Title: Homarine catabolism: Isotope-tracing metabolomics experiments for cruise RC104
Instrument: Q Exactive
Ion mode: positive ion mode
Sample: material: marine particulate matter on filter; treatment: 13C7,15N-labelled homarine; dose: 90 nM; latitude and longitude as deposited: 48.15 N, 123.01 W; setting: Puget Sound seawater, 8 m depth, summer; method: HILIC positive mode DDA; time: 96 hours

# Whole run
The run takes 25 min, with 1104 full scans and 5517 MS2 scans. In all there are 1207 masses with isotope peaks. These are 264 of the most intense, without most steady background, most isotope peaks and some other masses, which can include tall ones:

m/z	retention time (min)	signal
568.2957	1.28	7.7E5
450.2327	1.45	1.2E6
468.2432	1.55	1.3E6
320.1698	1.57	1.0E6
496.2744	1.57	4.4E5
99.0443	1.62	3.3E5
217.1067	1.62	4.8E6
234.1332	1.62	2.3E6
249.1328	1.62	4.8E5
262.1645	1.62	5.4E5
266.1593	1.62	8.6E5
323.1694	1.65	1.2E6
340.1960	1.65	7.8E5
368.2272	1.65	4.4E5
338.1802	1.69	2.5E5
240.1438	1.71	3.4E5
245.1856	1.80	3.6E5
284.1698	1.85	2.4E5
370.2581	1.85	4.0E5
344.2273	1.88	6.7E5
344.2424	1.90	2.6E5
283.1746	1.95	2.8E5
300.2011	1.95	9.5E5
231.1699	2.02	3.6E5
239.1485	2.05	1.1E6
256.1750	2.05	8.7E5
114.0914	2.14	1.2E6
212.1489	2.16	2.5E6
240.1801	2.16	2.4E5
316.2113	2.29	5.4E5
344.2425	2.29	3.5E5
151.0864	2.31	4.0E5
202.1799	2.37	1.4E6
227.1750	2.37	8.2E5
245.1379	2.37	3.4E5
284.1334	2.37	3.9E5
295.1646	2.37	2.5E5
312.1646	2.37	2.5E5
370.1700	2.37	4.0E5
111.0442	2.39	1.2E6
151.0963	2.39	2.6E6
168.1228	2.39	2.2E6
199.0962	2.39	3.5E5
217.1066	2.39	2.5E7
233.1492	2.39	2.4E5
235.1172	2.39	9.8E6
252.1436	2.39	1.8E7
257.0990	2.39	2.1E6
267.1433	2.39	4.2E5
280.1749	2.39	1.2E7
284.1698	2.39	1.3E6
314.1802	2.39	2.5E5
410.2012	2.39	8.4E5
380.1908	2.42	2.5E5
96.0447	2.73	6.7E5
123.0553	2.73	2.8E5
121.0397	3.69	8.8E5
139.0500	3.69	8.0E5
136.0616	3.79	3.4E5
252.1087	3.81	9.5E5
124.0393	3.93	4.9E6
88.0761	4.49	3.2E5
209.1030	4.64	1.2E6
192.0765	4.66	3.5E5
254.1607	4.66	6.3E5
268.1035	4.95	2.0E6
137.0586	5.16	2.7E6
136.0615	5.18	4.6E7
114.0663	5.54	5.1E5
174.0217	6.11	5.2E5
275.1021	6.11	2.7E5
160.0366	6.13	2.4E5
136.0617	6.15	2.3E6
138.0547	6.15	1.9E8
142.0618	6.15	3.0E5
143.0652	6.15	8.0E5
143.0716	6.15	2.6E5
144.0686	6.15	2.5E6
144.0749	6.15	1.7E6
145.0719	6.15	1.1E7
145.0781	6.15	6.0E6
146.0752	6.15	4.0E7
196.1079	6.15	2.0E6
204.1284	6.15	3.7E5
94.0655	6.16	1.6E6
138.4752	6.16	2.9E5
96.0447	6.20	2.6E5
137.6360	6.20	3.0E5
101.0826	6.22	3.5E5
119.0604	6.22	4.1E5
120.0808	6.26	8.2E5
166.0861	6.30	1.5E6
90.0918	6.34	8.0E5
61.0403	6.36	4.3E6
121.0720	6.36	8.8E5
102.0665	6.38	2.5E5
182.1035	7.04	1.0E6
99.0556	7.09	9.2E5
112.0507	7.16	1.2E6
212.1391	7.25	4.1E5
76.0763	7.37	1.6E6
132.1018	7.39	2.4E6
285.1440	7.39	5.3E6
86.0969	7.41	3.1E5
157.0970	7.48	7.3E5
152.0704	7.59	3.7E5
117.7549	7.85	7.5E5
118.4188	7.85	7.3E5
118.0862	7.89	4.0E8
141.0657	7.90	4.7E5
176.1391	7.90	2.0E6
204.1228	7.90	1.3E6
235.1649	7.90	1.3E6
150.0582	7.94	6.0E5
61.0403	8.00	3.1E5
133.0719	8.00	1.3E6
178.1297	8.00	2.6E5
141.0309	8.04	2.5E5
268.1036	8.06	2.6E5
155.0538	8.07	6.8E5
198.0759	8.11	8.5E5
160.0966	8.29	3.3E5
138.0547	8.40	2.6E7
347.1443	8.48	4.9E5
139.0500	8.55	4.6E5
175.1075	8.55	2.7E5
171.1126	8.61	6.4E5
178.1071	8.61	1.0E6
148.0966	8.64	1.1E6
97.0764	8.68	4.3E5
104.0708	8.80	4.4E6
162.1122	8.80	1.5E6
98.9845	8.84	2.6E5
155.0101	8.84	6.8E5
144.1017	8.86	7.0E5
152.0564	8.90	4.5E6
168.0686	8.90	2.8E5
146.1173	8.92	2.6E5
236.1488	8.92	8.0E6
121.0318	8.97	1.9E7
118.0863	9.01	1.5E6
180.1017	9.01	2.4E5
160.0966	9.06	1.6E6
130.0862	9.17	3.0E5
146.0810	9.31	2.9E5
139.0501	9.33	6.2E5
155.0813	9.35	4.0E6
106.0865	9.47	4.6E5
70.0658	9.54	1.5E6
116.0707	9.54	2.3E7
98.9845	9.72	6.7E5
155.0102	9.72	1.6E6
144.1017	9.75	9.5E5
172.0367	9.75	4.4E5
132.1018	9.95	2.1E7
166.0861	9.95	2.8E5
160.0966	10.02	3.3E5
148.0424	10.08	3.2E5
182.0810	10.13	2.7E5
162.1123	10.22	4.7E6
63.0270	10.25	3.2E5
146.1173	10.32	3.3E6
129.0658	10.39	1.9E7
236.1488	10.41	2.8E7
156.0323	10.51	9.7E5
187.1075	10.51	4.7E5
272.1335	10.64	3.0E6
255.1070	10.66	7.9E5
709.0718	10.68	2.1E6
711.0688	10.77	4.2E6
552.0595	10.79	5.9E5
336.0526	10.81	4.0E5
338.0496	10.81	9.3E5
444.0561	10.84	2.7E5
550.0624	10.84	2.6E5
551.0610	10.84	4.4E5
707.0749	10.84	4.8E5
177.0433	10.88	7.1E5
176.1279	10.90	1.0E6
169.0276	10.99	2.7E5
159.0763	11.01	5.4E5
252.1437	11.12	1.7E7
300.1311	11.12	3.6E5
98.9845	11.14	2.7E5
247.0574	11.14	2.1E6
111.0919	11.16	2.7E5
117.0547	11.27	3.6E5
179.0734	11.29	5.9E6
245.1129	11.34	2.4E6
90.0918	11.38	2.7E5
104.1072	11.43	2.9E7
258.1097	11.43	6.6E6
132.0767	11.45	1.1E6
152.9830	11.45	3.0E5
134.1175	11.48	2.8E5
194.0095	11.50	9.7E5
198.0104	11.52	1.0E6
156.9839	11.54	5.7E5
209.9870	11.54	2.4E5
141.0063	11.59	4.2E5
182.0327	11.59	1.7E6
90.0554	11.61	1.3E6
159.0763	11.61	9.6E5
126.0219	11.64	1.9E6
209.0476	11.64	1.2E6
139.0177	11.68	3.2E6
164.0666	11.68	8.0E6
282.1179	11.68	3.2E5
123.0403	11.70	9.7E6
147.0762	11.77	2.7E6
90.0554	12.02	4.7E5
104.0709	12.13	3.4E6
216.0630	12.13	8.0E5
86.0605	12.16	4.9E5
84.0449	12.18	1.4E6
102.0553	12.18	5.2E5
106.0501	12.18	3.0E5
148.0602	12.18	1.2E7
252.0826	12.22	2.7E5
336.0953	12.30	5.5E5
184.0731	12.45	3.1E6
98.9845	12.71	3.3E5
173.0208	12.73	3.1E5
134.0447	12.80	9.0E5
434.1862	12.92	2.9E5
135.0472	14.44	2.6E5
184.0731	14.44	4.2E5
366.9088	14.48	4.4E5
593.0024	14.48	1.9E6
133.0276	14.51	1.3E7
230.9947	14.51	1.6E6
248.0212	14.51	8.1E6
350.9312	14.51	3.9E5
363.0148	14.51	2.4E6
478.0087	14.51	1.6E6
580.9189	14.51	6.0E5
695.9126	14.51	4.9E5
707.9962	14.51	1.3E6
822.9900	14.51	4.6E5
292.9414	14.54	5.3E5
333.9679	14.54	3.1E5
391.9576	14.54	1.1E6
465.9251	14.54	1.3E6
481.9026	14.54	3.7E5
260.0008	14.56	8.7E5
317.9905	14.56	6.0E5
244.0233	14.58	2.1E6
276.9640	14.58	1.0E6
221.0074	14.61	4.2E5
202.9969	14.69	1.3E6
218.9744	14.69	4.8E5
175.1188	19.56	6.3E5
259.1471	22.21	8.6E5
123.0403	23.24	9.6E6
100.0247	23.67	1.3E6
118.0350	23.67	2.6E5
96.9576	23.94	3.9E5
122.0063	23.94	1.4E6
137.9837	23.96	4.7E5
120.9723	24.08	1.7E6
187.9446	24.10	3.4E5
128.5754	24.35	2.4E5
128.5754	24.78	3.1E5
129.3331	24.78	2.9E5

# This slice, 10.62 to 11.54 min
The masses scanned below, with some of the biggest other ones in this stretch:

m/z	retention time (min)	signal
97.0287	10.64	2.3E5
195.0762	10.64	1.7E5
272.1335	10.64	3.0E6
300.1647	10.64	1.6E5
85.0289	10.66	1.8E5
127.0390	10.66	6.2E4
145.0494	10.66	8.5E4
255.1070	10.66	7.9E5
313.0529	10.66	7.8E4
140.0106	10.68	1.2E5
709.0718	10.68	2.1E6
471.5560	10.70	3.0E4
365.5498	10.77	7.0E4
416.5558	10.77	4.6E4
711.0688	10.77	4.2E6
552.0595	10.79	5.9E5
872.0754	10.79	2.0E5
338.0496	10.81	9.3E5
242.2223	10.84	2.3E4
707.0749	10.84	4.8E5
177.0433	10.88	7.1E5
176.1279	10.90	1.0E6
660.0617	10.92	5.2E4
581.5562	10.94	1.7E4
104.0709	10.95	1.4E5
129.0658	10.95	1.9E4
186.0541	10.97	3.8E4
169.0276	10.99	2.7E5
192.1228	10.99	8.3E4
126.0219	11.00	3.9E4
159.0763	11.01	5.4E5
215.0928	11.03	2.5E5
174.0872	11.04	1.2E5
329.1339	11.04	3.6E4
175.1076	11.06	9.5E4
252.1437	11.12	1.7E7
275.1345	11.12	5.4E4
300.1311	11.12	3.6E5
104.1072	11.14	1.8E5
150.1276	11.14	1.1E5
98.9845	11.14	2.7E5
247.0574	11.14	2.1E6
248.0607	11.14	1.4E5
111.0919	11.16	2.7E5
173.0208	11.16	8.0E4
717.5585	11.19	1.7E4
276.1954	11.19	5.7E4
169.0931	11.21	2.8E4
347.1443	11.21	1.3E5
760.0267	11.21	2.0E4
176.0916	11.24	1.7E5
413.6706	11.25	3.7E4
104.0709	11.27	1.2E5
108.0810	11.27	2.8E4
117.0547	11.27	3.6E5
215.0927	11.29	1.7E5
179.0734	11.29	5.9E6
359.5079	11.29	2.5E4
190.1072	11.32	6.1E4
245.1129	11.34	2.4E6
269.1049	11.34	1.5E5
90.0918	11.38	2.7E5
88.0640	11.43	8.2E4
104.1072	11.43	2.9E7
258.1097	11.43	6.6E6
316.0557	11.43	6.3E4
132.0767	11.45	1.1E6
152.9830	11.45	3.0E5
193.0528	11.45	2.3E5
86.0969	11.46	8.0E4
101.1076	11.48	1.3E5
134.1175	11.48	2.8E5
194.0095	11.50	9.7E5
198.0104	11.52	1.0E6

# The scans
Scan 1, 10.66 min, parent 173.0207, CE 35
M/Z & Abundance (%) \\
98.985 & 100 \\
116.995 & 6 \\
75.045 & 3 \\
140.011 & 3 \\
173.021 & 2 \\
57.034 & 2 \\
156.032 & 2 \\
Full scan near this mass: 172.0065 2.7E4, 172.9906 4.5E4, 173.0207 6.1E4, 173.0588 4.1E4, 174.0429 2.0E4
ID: Ion C3H10O6P+, likely [M+H]+ of C3H9O6P; structure open. (p = 0.97).
Chance of each structure for C3H9O6P [M+H]+: Glycerol 3-phosphate, O=P(O)(O)OCC(O)CO, p=0.26; Glycerol 2-phosphate, O=P(O)(O)OC(CO)CO, p=0.13; not listed, p=0.61
Annotated peaks: 98.985: H4O4P+ (loss of C3H6O2); 116.995: H6O5P+ (loss of C3H4O); 173.021: C3H10O6P+ precursor

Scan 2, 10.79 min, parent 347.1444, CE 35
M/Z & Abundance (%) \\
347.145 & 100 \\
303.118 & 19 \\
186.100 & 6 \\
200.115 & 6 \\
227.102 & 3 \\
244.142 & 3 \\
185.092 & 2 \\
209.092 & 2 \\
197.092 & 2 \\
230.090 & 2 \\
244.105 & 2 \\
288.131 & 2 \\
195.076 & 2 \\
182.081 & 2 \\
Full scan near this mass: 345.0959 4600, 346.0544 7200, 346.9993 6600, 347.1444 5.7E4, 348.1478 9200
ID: [M+H]+ of C14H22N2O8, probably Porphyra-334, COC1=C(NC(C(=O)O)C(C)O)CC(O)(CO)CC1=NCC(=O)O. (p = 0.79). Likely class: Carboxylic acids and derivatives.
Chance of each structure for C14H22N2O8 [M+H]+: Porphyra-334, COC1=C(NC(C(=O)O)C(C)O)CC(O)(CO)CC1=NCC(=O)O, p=0.79; not listed, p=0.21
Annotated peaks: 182.081: C9H12NO3+; 185.092: C8H13N2O3+; 195.076: C9H11N2O3+; 197.092: C9H13N2O3+; 209.092: C10H13N2O3+; 230.090: C9H14N2O5+•; 347.145: C14H23N2O8+ precursor

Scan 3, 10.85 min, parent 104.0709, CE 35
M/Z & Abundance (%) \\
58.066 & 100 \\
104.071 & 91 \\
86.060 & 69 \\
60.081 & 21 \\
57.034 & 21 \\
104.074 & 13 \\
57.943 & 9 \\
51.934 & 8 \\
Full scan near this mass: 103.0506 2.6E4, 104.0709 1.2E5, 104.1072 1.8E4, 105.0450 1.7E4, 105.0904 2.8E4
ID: [M+H]+ of C4H9NO2; a weak lead is 3-aminoisobutanoic acid, CC(CN)C(=O)O or something close to it. (p = 0.57).
Chance of each structure for C4H9NO2 [M+H]+: 3-aminoisobutanoic acid, CC(CN)C(=O)O, p=0.34; not listed, p=0.66
Annotated peaks: 57.034: C3H5O+ (loss of CH5NO); 58.066: C3H8N+ (loss of CH2O2); 60.081: C3H10N+ (loss of CO2); 86.060: C4H8NO+ (loss of H2O); 104.071: C4H10NO2+ precursor

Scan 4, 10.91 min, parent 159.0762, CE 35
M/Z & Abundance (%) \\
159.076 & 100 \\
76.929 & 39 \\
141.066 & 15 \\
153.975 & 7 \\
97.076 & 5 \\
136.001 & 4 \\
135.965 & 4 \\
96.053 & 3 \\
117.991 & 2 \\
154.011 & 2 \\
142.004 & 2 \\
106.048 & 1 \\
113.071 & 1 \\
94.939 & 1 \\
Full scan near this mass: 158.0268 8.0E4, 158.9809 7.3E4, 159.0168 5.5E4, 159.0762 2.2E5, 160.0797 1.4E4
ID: Best ion formula, uncertain: C6H11N2O3+.

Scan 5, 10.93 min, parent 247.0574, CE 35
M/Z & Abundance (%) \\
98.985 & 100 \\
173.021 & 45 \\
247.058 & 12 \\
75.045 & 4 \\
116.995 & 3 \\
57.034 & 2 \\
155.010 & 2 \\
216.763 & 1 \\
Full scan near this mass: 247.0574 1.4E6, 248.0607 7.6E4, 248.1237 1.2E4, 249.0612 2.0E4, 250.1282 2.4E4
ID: [M+H]+ of C6H15O8P, probably glycero-3-phospho-(1'-glycerol), O=P(O)(OCC(O)CO)OCC(O)CO. (p = 0.72).
Chance of each structure for C6H15O8P [M+H]+: glycero-3-phospho-(1'-glycerol), O=P(O)(OCC(O)CO)OCC(O)CO, p=0.72; O=P(O)(OCC(O)CO)OC(CO)CO, p=0.04; not listed, p=0.24
Annotated peaks: 98.985: H4O4P+; 173.021: C3H10O6P+ (loss of C3H6O2); 247.058: C6H16O8P+ precursor

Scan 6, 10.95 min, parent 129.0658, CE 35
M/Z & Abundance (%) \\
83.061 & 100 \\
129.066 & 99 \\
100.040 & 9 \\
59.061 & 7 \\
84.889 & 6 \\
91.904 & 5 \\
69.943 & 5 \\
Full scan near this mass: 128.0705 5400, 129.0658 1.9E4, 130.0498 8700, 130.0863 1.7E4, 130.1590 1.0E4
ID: Ion C5H9N2O2+, likely [M+H]+ of C5H8N2O2; structure open. (p = 0.83). Likely class: Carboxylic acids and derivatives.
Chance of each structure for C5H8N2O2 [M+H]+: 1,2,5,6-tetrahydropyrimidine-6-carboxylic acid, O=C(O)C1CC=NCN1, p=0.10; 1,2,3,6-tetrahydropyrazine-2-carboxylic acid, O=C(O)C1CN=CCN1, p=0.08; not listed, p=0.82
Annotated peaks: 59.061: C2H7N2+ (loss of C3H2O2); 83.061: C4H7N2+ (loss of CH2O2); 100.040: C4H6NO2+ (loss of CH3N); 129.066: C5H9N2O2+ precursor

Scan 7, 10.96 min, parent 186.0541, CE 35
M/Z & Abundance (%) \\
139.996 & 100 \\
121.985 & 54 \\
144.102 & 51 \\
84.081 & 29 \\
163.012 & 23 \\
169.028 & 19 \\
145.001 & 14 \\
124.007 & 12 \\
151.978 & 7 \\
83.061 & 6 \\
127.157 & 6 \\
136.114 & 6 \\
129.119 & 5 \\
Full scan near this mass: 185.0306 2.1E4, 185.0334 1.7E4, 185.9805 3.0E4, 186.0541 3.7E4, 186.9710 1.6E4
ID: Composition C3H12N3O4S+; not identified further. This ion alone may not settle the call. Some main peaks are unassigned, so the spectrum may be mixed. The spectrum may be mixed.

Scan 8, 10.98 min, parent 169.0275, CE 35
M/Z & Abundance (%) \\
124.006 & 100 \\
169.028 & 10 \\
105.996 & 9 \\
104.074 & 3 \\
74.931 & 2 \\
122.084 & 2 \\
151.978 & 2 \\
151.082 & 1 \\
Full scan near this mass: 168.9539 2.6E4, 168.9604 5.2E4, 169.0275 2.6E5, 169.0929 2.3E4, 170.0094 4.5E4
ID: Ion C3H9N2O4S+, likely [M+H]+ of C3H8N2O4S; structure open. (p = 0.96). Likely class: Carboxylic acids and derivatives.
Chance of each structure for C3H8N2O4S [M+H]+: 2-amino-2-carbamoylethane-1-sulfonic acid, NC(=O)C(N)CS(=O)(=O)O, p=0.43; not listed, p=0.57
Annotated peaks: 105.996: C2H4NO2S+ (loss of CH5NO2); 124.006: C2H6NO3S+ (loss of CH3NO); 169.028: C3H9N2O4S+ precursor

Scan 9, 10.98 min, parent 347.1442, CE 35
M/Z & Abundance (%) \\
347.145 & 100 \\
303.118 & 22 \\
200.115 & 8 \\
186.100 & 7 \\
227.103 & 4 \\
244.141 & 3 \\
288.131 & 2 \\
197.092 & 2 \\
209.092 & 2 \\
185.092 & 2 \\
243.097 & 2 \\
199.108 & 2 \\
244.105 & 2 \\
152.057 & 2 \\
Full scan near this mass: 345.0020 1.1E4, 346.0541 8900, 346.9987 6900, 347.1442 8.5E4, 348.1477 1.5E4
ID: [M+H]+ of C14H22N2O8, probably Porphyra-334, COC1=C(NC(C(=O)O)C(C)O)CC(O)(CO)CC1=NCC(=O)O. (p = 0.79). Likely class: Carboxylic acids and derivatives.
Chance of each structure for C14H22N2O8 [M+H]+: Porphyra-334, COC1=C(NC(C(=O)O)C(C)O)CC(O)(CO)CC1=NCC(=O)O, p=0.79; not listed, p=0.21
Annotated peaks: 152.057: C4H10NO5+; 185.092: C8H13N2O3+; 197.092: C9H13N2O3+; 199.108: C9H15N2O3+; 209.092: C10H13N2O3+; 227.103: C10H15N2O4+; 243.097: C10H15N2O5+ from *NC1=C(OC)C(=NCC(=O)O)CC(O)(CO)C1; 347.145: C14H23N2O8+ precursor

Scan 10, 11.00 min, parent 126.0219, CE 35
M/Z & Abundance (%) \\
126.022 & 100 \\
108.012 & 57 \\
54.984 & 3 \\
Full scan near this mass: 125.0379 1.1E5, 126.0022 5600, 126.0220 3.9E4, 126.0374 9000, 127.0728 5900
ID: Ion C2H8NO3S+, likely [M+H]+ of C2H7NO3S; structure open. This scan alone may not settle the call. (p = 0.80).
Chance of each structure for C2H7NO3S [M+H]+: Taurine, NCCS(=O)(=O)O, p=0.19; not listed, p=0.81
Annotated peaks: 108.012: C2H6NO2S+ (loss of H2O); 126.022: C2H8NO3S+ precursor

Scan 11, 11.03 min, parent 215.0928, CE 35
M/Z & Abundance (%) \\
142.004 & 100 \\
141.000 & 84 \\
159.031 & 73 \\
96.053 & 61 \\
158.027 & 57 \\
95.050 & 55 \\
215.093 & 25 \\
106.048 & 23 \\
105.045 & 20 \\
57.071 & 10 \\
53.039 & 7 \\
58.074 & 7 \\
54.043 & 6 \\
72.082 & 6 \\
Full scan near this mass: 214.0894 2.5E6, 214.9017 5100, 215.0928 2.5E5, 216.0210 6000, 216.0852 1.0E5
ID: Mass differences fit C4H8 to 159.031. By mass alone: 105.045 C6H5N2+, 95.050 C6H7O+.

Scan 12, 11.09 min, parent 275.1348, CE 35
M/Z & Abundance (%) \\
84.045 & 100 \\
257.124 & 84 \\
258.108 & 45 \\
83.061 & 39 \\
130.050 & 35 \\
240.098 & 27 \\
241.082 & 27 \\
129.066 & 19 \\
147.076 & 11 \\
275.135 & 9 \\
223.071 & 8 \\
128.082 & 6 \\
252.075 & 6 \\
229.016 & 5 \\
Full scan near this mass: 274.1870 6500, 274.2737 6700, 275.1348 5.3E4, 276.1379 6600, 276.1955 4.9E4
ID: [M+H]+ of C10H18N4O5; a weak lead is H-Gln-Gln-OH, NC(=O)CCC(N)C(=O)NC(CCC(N)=O)C(=O)O or something close to it. (p = 0.50). Likely class: Carboxylic acids and derivatives.
Chance of each structure for C10H18N4O5 [M+H]+: H-Gln-Gln-OH, NC(=O)CCC(N)C(=O)NC(CCC(N)=O)C(=O)O, p=0.42; not listed, p=0.58
Annotated peaks: 83.061: C4H7N2+; 84.045: C4H6NO+; 128.082: C5H10N3O+; 129.066: C5H9N2O2+; 130.050: C5H8NO3+; 147.076: C5H11N2O3+; 240.098: C10H14N3O4+ (loss of H2O + NH3); 257.124: C10H17N4O4+ (loss of H2O); 258.108: C10H16N3O5+ (loss of NH3); 275.135: C10H19N4O5+ precursor

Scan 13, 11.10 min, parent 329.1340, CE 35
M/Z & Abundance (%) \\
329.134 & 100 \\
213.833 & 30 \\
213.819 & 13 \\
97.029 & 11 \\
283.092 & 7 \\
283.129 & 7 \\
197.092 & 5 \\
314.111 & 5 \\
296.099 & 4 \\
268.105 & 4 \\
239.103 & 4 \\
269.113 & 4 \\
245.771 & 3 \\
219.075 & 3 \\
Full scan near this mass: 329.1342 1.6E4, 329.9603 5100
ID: Composition C14H21N2O7+; not identified further. This scan alone may not settle the call.

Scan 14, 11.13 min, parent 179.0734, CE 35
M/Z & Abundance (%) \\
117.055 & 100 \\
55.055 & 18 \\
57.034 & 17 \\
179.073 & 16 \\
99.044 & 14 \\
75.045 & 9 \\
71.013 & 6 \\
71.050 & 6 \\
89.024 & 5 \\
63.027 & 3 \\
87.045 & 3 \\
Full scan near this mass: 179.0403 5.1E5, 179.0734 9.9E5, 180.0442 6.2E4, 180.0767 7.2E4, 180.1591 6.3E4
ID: C7H14O3S, [M+H]+, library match (level 2). SMILES C[S+](C)CCC(O)CC(=O)[O-]. Compound class: Organic acids and derivatives / Hydroxy acids and derivatives.
Annotated peaks: 55.055: C4H7+; 57.034: C3H5O+; 63.027: C2H7S+; 71.013: C3H3O2+; 71.050: C4H7O+; 75.045: C3H7O2+; 87.045: C4H7O2+ (loss of C3H8OS); 89.024: C3H5O3+ (loss of C4H10S); 99.044: C5H7O2+; 117.055: C5H9O3+ (loss of C2H6S); 179.073: C7H15O3S+ precursor

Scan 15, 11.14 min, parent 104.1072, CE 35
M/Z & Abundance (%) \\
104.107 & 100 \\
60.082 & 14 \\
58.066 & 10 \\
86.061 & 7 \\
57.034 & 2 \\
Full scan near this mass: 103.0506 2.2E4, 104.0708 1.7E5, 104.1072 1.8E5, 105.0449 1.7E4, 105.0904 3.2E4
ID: Best ion formula, uncertain: C5H14NO+. (p = 0.73) Likely class: Organonitrogen compounds. The spectrum may be mixed.
Annotated peaks: 57.034: C3H5O+; 58.066: C3H8N+ (loss of C2H6O); 60.082: C3H10N+ (loss of C2H4O); 104.107: C5H14NO+ precursor

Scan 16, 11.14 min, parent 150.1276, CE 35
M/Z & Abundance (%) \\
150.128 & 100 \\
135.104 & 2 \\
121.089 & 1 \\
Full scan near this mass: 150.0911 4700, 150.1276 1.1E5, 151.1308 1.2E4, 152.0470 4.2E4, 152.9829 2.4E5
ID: Composition C10H16N+; not identified further. (p = 1.00).
Annotated peaks: 121.089: C8H11N+•; 135.104: C9H13N+•; 150.128: C10H16N+ precursor

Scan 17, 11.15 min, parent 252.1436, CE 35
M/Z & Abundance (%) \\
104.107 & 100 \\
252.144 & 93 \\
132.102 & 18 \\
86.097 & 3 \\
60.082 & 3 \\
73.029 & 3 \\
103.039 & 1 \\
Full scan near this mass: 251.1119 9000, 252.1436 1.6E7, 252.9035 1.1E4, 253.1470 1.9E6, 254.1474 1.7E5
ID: Best ion formula, uncertain: C10H22NO6+. (p = 0.80).
Annotated peaks: 104.107: C5H14NO+; 132.102: C6H14NO2+; 252.144: C10H22NO6+ precursor

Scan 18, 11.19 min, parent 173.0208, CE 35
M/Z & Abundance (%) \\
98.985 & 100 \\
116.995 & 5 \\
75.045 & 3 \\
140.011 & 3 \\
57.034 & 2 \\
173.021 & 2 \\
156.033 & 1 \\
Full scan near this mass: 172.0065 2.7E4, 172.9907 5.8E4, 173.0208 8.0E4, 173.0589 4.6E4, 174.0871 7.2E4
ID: This mass peaks at the same time as that of scan 5, which has this ion among its fragments, so it may be a piece formed before the scan. Without that clue: Ion C3H10O6P+, likely [M+H]+ of C3H9O6P; structure open. (p = 0.97).
Chance of each structure for C3H9O6P [M+H]+: Glycerol 3-phosphate, O=P(O)(O)OCC(O)CO, p=0.26; Glycerol 2-phosphate, O=P(O)(O)OC(CO)CO, p=0.13; not listed, p=0.61
Annotated peaks: 98.985: H4O4P+ (loss of C3H6O2); 116.995: H6O5P+ (loss of C3H4O); 173.021: C3H10O6P+ precursor

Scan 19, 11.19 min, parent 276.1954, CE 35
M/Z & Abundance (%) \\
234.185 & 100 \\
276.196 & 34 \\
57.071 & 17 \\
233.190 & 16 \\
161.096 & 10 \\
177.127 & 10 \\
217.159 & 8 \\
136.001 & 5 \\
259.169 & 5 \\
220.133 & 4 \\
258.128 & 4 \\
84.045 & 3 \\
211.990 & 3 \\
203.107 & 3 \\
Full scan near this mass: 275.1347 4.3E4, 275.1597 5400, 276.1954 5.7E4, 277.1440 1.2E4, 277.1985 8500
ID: Composition C17H26NO2+; not identified further. (p = 0.93).
Chance of each structure for C17H25NO2 [M+H]+: CC(C)(C)c1cc(C2CC(=O)N2)cc(C(C)(C)C)c1O (in silico), p=0.10; 3-(3,5-ditert-butyl-2-hydroxyphenyl)prop-2-enamide, CC(C)(C)c1cc(C=CC(N)=O)c(O)c(C(C)(C)C)c1, p=0.03; not listed, p=0.87
Annotated peaks: 57.071: C4H9+; 161.096: C11H13O+; 177.127: C12H17O+ (loss of C5H9NO); 217.159: C15H21O+ (loss of C2H5NO); 220.133: C13H18NO2+ (loss of C4H8); 233.190: C16H25O+ (loss of HNCO); 234.185: C15H24NO+ (loss of C2H2O); 259.169: C17H23O2+ (loss of NH3); 276.196: C17H26NO2+ precursor

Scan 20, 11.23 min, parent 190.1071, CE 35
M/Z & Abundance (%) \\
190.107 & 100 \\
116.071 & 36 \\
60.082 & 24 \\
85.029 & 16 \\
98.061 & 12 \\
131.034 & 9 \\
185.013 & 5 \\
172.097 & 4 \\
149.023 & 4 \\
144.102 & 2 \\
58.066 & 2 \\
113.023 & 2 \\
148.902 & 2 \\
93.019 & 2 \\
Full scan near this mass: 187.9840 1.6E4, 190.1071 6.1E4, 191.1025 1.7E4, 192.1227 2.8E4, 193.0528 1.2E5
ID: Composition C8H16NO4+; not identified further. (p = 0.99).
Annotated peaks: 58.066: C3H8N+; 60.082: C3H10N+; 85.029: C4H5O2+; 93.019: C2H5O4+ (loss of C6H11N); 98.061: C5H8NO+ (loss of C3H8O3); 113.023: C5H5O3+; 116.071: C5H10NO2+ (loss of C3H6O2); 131.034: C5H7O4+ (loss of C3H9N); 144.102: C7H14NO2+ (loss of CH2O2); 172.097: C8H14NO3+ (loss of H2O); 190.107: C8H16NO4+ precursor

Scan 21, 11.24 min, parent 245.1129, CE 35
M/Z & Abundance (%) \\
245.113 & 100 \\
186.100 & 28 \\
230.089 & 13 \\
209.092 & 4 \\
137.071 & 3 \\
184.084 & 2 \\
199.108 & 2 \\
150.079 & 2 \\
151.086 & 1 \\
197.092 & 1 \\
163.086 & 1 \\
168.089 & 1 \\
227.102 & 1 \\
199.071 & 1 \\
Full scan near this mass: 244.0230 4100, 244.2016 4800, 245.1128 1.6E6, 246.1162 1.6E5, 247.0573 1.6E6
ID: [M+H]+ of C10H16N2O5, probably Palythine, COC1=C(NCC(=O)O)CC(O)(CO)CC1=N. (p = 0.79). Likely class: Carboxylic acids and derivatives.
Chance of each structure for C10H16N2O5 [M+H]+: Palythine, COC1=C(NCC(=O)O)CC(O)(CO)CC1=N, p=0.79; not listed, p=0.21
Annotated peaks: 137.071: C7H9N2O+; 151.086: C8H11N2O+ (loss of C2H6O4); 163.086: C9H11N2O+; 197.092: C9H13N2O3+ (loss of CH4O2); 199.108: C9H15N2O3+ (loss of CH2O2); 209.092: C10H13N2O3+ (loss of 2 H2O); 230.089: C9H14N2O5+•; 245.113: C10H17N2O5+ precursor

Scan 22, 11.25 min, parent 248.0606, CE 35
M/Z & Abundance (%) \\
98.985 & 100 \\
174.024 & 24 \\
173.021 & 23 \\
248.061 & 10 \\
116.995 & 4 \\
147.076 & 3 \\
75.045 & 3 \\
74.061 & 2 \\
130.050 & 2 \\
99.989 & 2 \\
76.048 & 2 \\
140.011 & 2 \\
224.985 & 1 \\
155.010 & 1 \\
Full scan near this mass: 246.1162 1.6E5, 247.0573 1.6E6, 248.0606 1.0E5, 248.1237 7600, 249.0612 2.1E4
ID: Tentatively glycero-3-phospho-(1'-glycerol), O=P(O)(OCC(O)CO)OCC(O)CO (C6H15O8P, [M+H]+). The selected precursor is its M+1 isotope peak. (p = 0.65)

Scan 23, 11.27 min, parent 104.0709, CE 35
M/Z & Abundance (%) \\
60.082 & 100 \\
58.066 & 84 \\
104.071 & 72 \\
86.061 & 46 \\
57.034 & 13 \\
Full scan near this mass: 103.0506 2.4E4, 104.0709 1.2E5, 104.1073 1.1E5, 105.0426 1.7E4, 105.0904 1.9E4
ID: [M+H]+ of C4H9NO2, probably 3-aminoisobutanoic acid, CC(CN)C(=O)O. (p = 0.72) Likely class: Carboxylic acids and derivatives. The spectrum may be mixed.
Chance of each structure for C4H9NO2 [M+H]+: 3-aminoisobutanoic acid, CC(CN)C(=O)O, p=0.72; not listed, p=0.28
Annotated peaks: 57.034: C3H5O+ (loss of CH5NO); 58.066: C3H8N+ (loss of CH2O2); 60.082: C3H10N+ (loss of CO2); 86.061: C4H8NO+ (loss of H2O); 104.071: C4H10NO2+ precursor

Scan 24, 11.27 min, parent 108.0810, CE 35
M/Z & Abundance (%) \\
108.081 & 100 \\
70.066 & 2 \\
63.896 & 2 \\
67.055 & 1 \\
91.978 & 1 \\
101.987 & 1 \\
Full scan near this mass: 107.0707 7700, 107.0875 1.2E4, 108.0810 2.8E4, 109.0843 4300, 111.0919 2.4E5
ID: Best ion formula, uncertain: C7H10N+. This scan alone may not settle the call.

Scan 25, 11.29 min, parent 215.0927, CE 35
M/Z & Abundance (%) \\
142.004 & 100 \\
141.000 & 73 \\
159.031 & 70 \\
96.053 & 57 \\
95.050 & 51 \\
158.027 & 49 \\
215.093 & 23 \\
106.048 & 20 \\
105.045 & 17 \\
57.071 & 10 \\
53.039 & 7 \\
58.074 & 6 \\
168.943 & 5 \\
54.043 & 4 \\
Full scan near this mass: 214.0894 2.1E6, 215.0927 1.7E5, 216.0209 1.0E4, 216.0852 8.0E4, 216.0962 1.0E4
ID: Mass differences fit C4H8 to 159.031. By mass alone: 105.045 C6H5N2+, 95.050 C6H7O+.

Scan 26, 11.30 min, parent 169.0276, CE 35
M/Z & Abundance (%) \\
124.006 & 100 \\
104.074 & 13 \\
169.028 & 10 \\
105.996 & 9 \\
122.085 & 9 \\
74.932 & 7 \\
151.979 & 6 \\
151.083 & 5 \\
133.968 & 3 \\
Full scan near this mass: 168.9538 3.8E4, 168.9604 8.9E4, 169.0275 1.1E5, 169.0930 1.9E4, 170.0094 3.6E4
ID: Ion C3H9N2O4S+, likely [M+H]+ of C3H8N2O4S; structure open. (p = 0.96). Likely class: Carboxylic acids and derivatives.
Chance of each structure for C3H8N2O4S [M+H]+: 2-amino-2-carbamoylethane-1-sulfonic acid, NC(=O)C(N)CS(=O)(=O)O, p=0.43; not listed, p=0.57
Annotated peaks: 105.996: C2H4NO2S+ (loss of CH5NO2); 124.006: C2H6NO3S+ (loss of CH3NO); 169.028: C3H9N2O4S+ precursor

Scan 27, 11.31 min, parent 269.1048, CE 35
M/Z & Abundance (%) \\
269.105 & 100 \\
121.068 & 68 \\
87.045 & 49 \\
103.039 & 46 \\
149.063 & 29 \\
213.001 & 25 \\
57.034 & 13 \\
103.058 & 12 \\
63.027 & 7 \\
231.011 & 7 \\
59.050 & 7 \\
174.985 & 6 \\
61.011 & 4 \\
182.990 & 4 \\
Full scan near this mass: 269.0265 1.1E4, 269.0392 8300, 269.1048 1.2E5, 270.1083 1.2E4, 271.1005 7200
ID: Ranked ion formulas (unconfirmed): C10H21O6S+, score 0.84. If right, neutral C10H20O6S, [M+H]+. Assuming C10H21O6S+: assigned product ions: 149.063 C6H13O2S+, 121.068 C5H13OS+, 103.058 C5H11S+, 103.039 C4H7O3+, 87.045 C4H7O2+, 63.027 C2H7S+, 61.011 C2H5S+, 59.050 C3H7O+, 57.034 C3H5O+.

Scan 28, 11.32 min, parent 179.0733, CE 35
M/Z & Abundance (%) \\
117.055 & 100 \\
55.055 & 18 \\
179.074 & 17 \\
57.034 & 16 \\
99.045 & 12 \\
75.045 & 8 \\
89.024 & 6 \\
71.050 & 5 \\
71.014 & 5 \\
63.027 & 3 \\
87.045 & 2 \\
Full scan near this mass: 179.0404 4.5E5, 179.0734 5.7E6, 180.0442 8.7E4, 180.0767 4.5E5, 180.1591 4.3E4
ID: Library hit: C[S+](C)CCC(O)CC(=O)[O-]; C7H14O3S; [M+H]+. (Organic acids and derivatives > Hydroxy acids and derivatives).
Annotated peaks: 55.055: C4H7+; 57.034: C3H5O+; 63.027: C2H7S+; 71.014: C3H3O2+; 71.050: C4H7O+; 75.045: C3H7O2+; 87.045: C4H7O2+ (loss of C3H8OS); 89.024: C3H5O3+ (loss of C4H10S); 99.045: C5H7O2+; 117.055: C5H9O3+ (loss of C2H6S); 179.074: C7H15O3S+ precursor

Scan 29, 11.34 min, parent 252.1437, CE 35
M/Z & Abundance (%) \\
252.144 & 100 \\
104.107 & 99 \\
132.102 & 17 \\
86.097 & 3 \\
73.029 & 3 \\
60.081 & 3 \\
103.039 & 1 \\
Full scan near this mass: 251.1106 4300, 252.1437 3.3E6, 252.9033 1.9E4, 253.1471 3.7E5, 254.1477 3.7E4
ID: Best ion formula, uncertain: C10H22NO6+. (p = 0.80).
Annotated peaks: 104.107: C5H14NO+; 132.102: C6H14NO2+; 252.144: C10H22NO6+ precursor

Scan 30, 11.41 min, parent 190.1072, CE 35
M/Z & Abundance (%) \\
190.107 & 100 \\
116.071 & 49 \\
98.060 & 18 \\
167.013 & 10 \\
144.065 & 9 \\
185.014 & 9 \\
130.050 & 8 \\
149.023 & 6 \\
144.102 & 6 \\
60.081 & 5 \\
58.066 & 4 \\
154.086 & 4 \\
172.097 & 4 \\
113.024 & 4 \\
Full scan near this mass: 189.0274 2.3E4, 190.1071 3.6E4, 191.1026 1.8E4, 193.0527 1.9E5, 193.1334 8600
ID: Composition C8H16NO4+; not identified further. (p = 1.00). Likely class: Carboxylic acids and derivatives.
Annotated peaks: 58.066: C3H8N+; 60.081: C3H10N+; 98.060: C5H8NO+ (loss of C3H8O3); 113.024: C5H5O3+; 116.071: C5H10NO2+ (loss of C3H6O2); 130.050: C5H8NO3+ (loss of C3H8O); 144.065: C6H10NO3+ (loss of C2H6O); 144.102: C7H14NO2+ (loss of CH2O2); 154.086: C8H12NO2+ (loss of 2 H2O); 172.097: C8H14NO3+ (loss of H2O); 190.107: C8H16NO4+ precursor

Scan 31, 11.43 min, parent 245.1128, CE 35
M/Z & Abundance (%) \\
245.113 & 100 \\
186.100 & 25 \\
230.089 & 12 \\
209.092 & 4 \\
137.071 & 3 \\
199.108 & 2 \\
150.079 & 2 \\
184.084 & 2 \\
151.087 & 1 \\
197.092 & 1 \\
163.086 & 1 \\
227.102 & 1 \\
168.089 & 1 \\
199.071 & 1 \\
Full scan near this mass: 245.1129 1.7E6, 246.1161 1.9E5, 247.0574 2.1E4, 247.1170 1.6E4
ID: [M+H]+ of C10H16N2O5, probably Palythine, COC1=C(NCC(=O)O)CC(O)(CO)CC1=N. (p = 0.79). Likely class: Carboxylic acids and derivatives.
Chance of each structure for C10H16N2O5 [M+H]+: Palythine, COC1=C(NCC(=O)O)CC(O)(CO)CC1=N, p=0.79; not listed, p=0.21
Annotated peaks: 137.071: C7H9N2O+; 151.087: C8H11N2O+ (loss of C2H6O4); 163.086: C9H11N2O+; 197.092: C9H13N2O3+ (loss of CH4O2); 199.108: C9H15N2O3+ (loss of CH2O2); 209.092: C10H13N2O3+ (loss of 2 H2O); 230.089: C9H14N2O5+•; 245.113: C10H17N2O5+ precursor

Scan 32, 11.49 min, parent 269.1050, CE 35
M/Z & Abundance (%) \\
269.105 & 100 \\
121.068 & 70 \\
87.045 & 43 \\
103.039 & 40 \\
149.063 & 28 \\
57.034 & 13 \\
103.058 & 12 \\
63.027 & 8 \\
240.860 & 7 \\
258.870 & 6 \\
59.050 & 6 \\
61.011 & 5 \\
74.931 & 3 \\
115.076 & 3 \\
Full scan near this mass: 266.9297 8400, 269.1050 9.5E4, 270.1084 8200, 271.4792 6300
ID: Ranked ion formulas (unconfirmed): C10H21O6S+, score 0.79. If right, neutral C10H20O6S, [M+H]+. Assuming C10H21O6S+: assigned product ions: 149.063 C6H13O2S+, 121.068 C5H13OS+, 103.058 C5H11S+, 103.039 C4H7O3+, 87.045 C4H7O2+, 63.027 C2H7S+, 61.011 C2H5S+, 59.050 C3H7O+, 57.034 C3H5O+.

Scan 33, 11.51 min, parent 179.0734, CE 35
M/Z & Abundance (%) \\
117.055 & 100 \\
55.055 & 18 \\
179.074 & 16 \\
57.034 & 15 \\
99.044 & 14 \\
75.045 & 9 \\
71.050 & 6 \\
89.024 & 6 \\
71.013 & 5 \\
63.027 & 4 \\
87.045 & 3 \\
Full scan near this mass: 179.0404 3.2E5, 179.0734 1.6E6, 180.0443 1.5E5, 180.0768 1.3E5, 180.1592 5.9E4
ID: Level 2: C7H14O3S | [M+H]+ | C[S+](C)CCC(O)CC(=O)[O-]. Belongs to Organic acids and derivatives > Hydroxy acids and derivatives.
Annotated peaks: 55.055: C4H7+; 57.034: C3H5O+; 63.027: C2H7S+; 71.013: C3H3O2+; 71.050: C4H7O+; 75.045: C3H7O2+; 87.045: C4H7O2+ (loss of C3H8OS); 89.024: C3H5O3+ (loss of C4H10S); 99.044: C5H7O2+; 117.055: C5H9O3+ (loss of C2H6S); 179.074: C7H15O3S+ precursor

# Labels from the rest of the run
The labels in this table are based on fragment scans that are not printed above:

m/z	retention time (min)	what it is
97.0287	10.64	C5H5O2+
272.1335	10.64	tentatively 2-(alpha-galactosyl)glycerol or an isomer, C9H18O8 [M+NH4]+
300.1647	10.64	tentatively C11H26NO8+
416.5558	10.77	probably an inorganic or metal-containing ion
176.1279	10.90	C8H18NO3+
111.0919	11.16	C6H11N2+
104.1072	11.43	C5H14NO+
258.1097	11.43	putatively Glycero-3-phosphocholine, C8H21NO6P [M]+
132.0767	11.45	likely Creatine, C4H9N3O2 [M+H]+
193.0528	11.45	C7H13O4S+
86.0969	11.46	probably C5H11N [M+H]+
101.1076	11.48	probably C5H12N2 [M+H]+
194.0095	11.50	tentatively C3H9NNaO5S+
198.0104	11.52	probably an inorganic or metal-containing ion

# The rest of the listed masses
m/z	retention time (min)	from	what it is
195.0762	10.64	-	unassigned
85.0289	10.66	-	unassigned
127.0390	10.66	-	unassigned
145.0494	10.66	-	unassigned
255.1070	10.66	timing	probably [M+H]+ of the molecule that gives 272.1335 (tentatively 2-(alpha-galactosyl)glycerol or an isomer)
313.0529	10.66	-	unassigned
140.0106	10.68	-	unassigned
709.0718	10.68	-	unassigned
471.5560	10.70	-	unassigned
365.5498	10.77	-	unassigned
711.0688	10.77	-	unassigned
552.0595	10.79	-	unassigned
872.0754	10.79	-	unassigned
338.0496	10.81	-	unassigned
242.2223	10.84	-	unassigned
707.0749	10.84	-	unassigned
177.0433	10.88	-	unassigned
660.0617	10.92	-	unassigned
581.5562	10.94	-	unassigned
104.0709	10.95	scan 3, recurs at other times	tentatively 3-aminoisobutanoic acid or an isomer, C4H9NO2 [M+H]+ (perhaps background, or a peak's tail)
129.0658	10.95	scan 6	probably C5H8N2O2 [M+H]+
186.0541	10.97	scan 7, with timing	probably [M+NH4]+ of the molecule that gives 169.0276 (C3H8N2O4S)
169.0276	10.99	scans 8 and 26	probably C3H8N2O4S [M+H]+
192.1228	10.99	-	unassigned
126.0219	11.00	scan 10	probably C2H7NO3S [M+H]+
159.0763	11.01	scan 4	tentatively C6H11N2O3+
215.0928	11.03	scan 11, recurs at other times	unassigned (perhaps background, or a peak's tail)
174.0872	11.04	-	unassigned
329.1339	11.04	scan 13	probably C14H21N2O7+
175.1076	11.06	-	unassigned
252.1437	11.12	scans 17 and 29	tentatively C10H22NO6+
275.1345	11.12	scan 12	tentatively H-Gln-Gln-OH or an isomer, C10H18N4O5 [M+H]+
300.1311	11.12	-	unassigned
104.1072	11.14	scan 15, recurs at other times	tentatively C5H14NO+ (the spectrum may be mixed) (perhaps background, or a peak's tail)
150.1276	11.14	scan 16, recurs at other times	C10H16N+ (perhaps background, or a peak's tail)
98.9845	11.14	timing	probably an in-source fragment of the molecule that gives 247.0574 (likely glycero-3-phospho-(1'-glycerol))
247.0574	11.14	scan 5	likely glycero-3-phospho-(1'-glycerol), C6H15O8P [M+H]+
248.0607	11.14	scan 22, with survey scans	probably an isotope peak of 247.0574
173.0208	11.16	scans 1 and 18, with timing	C3H10O6P+, probably an in-source fragment of the molecule that gives 247.0574 (likely glycero-3-phospho-(1'-glycerol))
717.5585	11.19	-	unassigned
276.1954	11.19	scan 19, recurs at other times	C17H26NO2+ (perhaps background, or a peak's tail)
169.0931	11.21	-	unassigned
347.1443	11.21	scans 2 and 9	likely Porphyra-334, C14H22N2O8 [M+H]+
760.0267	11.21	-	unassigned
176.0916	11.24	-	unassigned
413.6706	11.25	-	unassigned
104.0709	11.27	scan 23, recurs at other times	likely 3-aminoisobutanoic acid, C4H9NO2 [M+H]+ (the spectrum may be mixed) (perhaps background, or a peak's tail)
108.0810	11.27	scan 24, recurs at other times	tentatively C7H10N+ (perhaps background, or a peak's tail)
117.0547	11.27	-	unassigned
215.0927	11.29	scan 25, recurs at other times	unassigned (perhaps background, or a peak's tail)
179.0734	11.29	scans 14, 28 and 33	putatively C[S+](C)CCC(O)CC(=O)[O-], C7H14O3S [M+H]+
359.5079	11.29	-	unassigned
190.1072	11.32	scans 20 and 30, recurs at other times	C8H16NO4+ (perhaps background, or a peak's tail)
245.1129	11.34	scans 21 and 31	likely Palythine, C10H16N2O5 [M+H]+
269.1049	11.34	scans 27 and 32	unassigned
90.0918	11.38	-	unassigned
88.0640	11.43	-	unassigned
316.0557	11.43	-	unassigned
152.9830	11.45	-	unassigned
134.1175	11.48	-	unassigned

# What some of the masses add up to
- At 10.64 min, 2 masses probably come from one molecule, tentatively 2-(alpha-galactosyl)glycerol or an isomer (C9H18O8): 272.1335 [M+NH4]+ and 255.1070 [M+H]+.
- At 10.99 min, 2 masses probably come from one molecule, C3H8N2O4S: 169.0276 [M+H]+ and 186.0541 [M+NH4]+.
- At 11.14 min, 3 masses probably come from one molecule, likely glycero-3-phospho-(1'-glycerol) (C6H15O8P): 247.0574 [M+H]+, 98.9845 fragment and 173.0208 fragment.